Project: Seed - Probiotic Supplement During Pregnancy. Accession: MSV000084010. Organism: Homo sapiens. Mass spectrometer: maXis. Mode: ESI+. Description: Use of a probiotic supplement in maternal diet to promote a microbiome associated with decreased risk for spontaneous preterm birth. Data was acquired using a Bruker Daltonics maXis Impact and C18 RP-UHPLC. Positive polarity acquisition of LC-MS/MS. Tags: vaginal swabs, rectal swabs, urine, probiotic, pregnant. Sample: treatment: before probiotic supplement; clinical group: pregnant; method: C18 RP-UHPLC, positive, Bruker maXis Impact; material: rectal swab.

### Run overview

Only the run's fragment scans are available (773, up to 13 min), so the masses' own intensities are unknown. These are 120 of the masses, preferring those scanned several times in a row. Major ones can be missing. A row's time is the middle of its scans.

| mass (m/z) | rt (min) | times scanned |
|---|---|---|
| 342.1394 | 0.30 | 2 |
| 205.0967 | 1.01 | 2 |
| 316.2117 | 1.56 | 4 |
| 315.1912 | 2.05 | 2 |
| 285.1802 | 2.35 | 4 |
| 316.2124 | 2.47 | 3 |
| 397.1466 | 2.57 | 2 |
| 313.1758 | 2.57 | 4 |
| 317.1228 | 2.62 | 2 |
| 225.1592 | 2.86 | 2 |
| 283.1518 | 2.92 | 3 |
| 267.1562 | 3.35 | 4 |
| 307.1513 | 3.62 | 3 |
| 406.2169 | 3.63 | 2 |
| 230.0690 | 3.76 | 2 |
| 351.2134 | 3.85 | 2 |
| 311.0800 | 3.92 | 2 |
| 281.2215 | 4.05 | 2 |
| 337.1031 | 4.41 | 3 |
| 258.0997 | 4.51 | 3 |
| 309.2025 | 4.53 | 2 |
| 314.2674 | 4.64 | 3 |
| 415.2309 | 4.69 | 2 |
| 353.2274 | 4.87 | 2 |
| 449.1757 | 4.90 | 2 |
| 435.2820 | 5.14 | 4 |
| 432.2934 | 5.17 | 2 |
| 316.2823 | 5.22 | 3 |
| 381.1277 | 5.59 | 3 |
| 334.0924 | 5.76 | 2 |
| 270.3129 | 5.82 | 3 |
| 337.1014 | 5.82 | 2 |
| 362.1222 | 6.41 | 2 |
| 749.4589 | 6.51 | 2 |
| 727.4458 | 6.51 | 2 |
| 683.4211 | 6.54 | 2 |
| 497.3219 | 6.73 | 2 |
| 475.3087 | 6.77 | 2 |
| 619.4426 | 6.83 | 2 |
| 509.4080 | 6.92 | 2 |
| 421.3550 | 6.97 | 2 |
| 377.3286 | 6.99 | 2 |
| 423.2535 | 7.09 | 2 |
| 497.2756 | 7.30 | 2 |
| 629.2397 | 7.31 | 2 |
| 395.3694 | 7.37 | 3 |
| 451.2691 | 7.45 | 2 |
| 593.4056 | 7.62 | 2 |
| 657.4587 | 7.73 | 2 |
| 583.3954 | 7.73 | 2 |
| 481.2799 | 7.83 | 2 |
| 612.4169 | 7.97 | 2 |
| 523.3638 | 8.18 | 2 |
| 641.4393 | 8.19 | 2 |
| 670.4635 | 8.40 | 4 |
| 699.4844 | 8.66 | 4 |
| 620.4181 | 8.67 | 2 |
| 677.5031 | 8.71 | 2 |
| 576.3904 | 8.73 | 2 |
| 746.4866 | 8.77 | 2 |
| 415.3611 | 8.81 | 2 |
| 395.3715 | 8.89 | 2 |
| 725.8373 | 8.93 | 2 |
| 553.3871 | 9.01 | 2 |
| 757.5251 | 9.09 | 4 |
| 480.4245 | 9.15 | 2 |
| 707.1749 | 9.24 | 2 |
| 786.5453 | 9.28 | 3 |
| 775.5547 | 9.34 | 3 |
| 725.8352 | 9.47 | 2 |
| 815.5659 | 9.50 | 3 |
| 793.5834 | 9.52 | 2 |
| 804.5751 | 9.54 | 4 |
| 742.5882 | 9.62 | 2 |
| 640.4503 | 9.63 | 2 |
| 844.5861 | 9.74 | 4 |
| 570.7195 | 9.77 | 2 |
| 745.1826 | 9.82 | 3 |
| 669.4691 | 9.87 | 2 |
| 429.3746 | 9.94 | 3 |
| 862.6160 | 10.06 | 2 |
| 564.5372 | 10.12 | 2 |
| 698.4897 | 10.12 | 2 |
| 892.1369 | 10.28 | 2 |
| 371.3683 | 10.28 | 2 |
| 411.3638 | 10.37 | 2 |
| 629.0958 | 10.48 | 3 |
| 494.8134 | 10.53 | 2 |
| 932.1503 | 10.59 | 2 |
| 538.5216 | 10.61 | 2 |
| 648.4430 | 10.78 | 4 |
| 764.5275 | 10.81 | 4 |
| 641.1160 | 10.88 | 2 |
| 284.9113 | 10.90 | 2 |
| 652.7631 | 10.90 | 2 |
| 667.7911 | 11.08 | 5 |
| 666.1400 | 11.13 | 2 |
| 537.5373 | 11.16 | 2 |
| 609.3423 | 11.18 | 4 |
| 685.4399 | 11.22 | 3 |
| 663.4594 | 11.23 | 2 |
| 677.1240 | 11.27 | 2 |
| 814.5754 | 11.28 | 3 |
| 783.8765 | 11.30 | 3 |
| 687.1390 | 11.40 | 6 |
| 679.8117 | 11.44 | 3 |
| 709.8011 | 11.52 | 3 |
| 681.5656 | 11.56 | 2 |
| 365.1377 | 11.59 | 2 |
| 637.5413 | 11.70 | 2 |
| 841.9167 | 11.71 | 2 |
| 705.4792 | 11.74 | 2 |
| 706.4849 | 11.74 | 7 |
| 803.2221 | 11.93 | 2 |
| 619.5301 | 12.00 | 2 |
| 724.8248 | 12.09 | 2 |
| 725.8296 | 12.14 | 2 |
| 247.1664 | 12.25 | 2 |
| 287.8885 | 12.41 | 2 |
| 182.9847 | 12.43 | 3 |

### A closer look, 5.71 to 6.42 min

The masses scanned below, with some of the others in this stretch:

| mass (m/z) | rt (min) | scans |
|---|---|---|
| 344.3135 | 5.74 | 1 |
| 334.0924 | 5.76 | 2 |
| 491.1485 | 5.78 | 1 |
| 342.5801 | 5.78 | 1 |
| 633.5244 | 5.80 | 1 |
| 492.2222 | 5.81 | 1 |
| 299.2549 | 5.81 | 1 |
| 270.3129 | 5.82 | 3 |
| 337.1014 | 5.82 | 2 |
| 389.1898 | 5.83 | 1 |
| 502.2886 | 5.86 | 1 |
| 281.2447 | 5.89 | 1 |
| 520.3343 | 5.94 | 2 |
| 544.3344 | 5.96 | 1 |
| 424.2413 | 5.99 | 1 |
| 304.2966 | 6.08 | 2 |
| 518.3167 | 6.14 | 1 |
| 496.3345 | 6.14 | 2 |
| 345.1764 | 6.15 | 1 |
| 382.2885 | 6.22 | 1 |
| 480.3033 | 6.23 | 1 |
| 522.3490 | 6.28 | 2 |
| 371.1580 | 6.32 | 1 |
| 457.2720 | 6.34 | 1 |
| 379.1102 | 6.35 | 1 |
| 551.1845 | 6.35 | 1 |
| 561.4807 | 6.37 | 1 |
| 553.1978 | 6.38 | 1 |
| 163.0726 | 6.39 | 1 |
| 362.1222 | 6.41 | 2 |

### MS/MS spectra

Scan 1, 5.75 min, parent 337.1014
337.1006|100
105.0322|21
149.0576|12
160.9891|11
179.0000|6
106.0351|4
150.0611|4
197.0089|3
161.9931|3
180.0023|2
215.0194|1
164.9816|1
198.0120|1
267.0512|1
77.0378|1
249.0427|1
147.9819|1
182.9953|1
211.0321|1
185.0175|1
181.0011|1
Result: Likely Diethylene glycol dibenzoate, O=C(OCCOCCOC(=O)c1ccccc1)c1ccccc1 (C18H18O5, [M+Na]+). Estimated probability 0.86. Class: Benzene and substituted derivatives.
Chance of each structure for C18H18O5 [M+Na]+:
- Diethylene glycol dibenzoate, O=C(OCCOCCOC(=O)c1ccccc1)c1ccccc1 (0.86)
- something else (0.14)
Fragment ions:
- 149.0576: C7H10NaO2+ (loss of C11H8O3)
- 337.1006: C18H18NaO5+ precursor

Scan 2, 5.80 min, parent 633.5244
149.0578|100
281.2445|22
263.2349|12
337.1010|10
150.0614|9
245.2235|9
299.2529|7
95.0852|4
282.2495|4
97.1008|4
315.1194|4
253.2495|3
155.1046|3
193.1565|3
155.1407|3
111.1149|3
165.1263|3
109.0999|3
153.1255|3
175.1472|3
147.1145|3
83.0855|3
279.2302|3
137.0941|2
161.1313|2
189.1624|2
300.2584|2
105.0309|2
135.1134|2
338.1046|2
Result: Best ion formula, uncertain: C36H73O8+. A better scan would help confirm this. Estimated probability 0.50.
Chance of each structure for C18H36O4 [2M+H]+:
- 9,10-Dihydroxystearic acid, CCCCCCCCC(O)C(O)CCCCCCCC(=O)O (0.26)
- 1-[(2S,5R)-5-ethyloxolan-2-yl]dodecane-1,4,5-triol, CCCCCCCC(O)C(O)CCC(O)C1CCC(CC)O1 (0.03)
- something else (0.71)
Fragment ions:
- 95.0852: C7H11+
- 149.0578: C9H9O2+
- 245.2235: C18H29+
- 263.2349: C18H31O+
- 281.2445: C18H33O2+

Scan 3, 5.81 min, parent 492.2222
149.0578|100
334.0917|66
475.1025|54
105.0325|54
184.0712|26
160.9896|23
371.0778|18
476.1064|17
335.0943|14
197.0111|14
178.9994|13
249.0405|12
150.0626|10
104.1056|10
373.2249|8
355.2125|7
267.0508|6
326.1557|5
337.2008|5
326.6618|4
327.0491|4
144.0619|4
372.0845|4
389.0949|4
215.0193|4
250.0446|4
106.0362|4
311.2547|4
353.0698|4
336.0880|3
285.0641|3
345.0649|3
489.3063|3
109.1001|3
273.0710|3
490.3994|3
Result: Best ion formula, uncertain: C25H34NO9+. Another ion of the same compound would help confirm this. Estimated probability 0.56.
Fragment ions:
- 105.0325: C7H5O+
- 149.0578: C9H9O2+
- 249.0405: C12H9O6+
- 267.0508: C12H11O7+
- 326.1557: C23H20NO+
- 334.0917: C16H16NO7+ (loss of C9H18O2)
- 337.2008: C19H29O5+ (loss of C6H5NO4)
- 355.2125: C19H31O6+ (loss of C6H3NO3)

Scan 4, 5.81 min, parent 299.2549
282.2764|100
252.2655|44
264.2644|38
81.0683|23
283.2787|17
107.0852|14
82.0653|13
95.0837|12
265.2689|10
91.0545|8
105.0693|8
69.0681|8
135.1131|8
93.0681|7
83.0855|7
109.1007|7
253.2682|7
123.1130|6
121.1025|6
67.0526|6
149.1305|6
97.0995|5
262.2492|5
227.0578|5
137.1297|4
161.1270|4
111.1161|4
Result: Ion formula C18H35O3+; adduct and structure open. A better scan would help confirm this. Much of the strong signal is not assigned to this ion.

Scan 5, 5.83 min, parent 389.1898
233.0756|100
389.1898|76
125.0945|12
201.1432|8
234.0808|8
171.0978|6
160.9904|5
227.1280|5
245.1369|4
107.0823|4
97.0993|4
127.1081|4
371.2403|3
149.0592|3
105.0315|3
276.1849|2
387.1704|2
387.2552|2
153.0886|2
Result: Best ion formula, uncertain: C20H30NaO6+. A better scan would help confirm this. Estimated probability 0.67.
Fragment ions:
- 171.0978: C7H16NaO3+
- 233.0756: C11H14NaO4+ (loss of C9H16O2)
- 389.1898: C20H30NaO6+ precursor

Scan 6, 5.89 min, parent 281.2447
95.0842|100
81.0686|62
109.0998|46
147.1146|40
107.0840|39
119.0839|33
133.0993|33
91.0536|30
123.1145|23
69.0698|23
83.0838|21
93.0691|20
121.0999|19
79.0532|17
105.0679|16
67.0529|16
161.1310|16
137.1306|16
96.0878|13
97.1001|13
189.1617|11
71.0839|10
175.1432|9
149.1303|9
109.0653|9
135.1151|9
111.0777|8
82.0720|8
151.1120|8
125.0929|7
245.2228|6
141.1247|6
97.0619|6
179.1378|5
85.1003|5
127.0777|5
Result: By mass alone: 97.1001 C7H13+, 85.1003 C6H13+, 83.0838 C6H11+, 71.0839 C5H11+, 69.0698 C5H9+. Tentative formulas, best first: C18H33O2+, score 0.12. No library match.

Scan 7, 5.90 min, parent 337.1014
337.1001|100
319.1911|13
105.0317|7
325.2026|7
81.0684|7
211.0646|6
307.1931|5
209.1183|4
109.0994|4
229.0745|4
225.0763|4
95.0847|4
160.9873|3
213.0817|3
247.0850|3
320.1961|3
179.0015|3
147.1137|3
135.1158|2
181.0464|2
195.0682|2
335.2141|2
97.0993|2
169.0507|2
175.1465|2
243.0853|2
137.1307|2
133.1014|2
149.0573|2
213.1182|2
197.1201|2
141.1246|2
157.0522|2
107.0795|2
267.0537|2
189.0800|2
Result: Best ion formula, uncertain: C18H18NaO5+. A better scan would help confirm this.

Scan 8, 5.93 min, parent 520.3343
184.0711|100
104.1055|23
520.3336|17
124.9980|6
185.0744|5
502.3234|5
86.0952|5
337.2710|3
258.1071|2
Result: Tentatively the lipid LPC 18:2 (C26H50NO7P, [M+H]+). Estimated probability 0.67.
Fragment ions:
- 86.0952: C5H12N+
- 104.1055: C5H14NO+
- 124.9980: C2H6O4P+
- 184.0711: C5H15NO4P+
- 502.3234: C26H49NO6P+ (loss of H2O)
- 520.3336: C26H51NO7P+ precursor

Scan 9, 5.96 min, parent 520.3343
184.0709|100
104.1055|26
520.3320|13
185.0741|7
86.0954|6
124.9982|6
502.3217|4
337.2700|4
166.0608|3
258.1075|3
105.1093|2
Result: Tentatively the lipid LPC 18:2 (C26H50NO7P, [M+H]+). Estimated probability 0.67.
Fragment ions:
- 86.0954: C5H12N+
- 104.1055: C5H14NO+
- 124.9982: C2H6O4P+

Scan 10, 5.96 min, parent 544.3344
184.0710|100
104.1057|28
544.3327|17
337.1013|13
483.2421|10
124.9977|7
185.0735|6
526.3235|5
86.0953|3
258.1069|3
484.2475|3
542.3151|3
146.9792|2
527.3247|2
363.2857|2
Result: Probably LPC 20:4, C28H50NO7P, as [M+H]+. Estimated probability 0.71.
Fragment ions:
- 104.1057: C5H14NO+
- 526.3235: C28H49NO6P+ (loss of H2O)

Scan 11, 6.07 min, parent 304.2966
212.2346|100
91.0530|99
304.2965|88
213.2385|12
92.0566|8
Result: Ion formula C21H38N+; adduct and structure open. A better scan would help confirm this.

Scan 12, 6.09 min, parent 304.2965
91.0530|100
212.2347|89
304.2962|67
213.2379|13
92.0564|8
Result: [M]+ of C21H38N; probably Benzododecinium, CCCCCCCCCCCC[N+](C)(C)Cc1ccccc1 or a near isomer. Estimated probability 0.78. Class: Benzene and substituted derivatives. A better scan would help confirm this.
Fragment ions:
- 91.0530: C7H7+
- 212.2347: C14H30N+ (loss of C7H8)
- 304.2962: C21H38N+ precursor

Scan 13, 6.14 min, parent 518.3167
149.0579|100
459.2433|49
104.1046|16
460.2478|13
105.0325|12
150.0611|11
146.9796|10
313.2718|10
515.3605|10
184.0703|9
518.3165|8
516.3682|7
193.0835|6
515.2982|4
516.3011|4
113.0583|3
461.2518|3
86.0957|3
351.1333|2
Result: Tentatively the lipid LPC 16:0 (C24H50NO7P, [M+Na]+). Another ion of the same compound would help confirm this. Estimated probability 0.68.
Fragment ions:
- 313.2718: C19H37O3+
- 459.2433: C21H41NaO7P+ (loss of C3H9N)
- 518.3165: C24H50NNaO7P+ precursor

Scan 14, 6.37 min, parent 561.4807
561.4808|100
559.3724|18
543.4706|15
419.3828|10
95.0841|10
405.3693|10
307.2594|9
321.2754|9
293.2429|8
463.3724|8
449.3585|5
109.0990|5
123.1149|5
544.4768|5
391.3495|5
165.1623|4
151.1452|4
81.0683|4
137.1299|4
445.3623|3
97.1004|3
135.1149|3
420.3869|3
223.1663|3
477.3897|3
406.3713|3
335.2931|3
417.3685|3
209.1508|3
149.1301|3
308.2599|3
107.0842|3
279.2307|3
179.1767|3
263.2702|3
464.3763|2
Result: Losses from the precursor: H2O to 543.4706. By mass alone: 97.1004 C7H13+. No formula scored well. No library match.

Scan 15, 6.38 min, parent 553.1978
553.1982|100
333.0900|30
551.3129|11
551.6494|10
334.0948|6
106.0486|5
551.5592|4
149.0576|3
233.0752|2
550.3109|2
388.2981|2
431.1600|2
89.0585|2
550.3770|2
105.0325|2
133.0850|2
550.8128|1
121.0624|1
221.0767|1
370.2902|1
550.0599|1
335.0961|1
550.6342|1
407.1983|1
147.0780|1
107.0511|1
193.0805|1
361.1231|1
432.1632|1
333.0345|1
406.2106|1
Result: Best ion formula, uncertain: C30H31O10+. What was isolated is the M+2 isotope of that ion.

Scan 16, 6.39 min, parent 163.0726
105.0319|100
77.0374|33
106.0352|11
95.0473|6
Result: Best ion formula, uncertain: C8H12NaO2+. A better scan would help confirm this. Estimated probability 0.63.

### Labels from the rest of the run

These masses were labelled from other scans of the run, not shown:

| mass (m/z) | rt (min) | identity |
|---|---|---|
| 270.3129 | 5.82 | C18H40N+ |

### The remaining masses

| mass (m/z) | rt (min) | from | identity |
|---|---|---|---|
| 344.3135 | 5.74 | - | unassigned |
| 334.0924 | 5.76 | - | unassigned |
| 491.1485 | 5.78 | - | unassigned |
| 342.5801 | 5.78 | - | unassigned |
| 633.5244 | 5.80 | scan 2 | tentatively C36H73O8+ |
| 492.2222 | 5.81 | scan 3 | tentatively C25H34NO9+ |
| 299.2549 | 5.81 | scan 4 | probably C18H35O3+ (the spectrum may be mixed) |
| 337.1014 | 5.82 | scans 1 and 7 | likely Diethylene glycol dibenzoate, C18H18O5 [M+Na]+, usually a lab contaminant |
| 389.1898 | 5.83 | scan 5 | tentatively C20H30NaO6+ |
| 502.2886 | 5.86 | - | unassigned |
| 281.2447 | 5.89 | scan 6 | unassigned |
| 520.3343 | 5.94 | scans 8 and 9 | tentatively LPC 18:2, C26H50NO7P [M+H]+ |
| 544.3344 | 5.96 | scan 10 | likely LPC 20:4, C28H50NO7P [M+H]+ |
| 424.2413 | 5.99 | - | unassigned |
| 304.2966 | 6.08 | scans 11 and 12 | likely Benzododecinium or an isomer, C21H38N [M]+, usually a lab contaminant |
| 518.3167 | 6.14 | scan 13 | tentatively LPC 16:0, C24H50NO7P [M+Na]+ |
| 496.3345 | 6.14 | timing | probably [M+H]+ of the molecule that gives 518.3167 (tentatively LPC 16:0) |
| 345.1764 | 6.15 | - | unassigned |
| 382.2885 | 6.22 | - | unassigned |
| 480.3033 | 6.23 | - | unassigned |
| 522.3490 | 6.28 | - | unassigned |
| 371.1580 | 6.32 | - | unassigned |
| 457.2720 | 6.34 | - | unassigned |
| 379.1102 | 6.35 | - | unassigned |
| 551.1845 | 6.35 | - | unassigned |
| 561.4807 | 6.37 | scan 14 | unassigned |
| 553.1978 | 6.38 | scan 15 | perhaps an isotope peak of C30H31O10+ |
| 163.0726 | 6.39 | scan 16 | tentatively C8H12NaO2+ |
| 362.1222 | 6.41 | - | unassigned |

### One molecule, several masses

- At 6.14 min, 2 masses probably come from one molecule, tentatively LPC 16:0 (C24H50NO7P): 518.3167 [M+Na]+ and 496.3345 [M+H]+.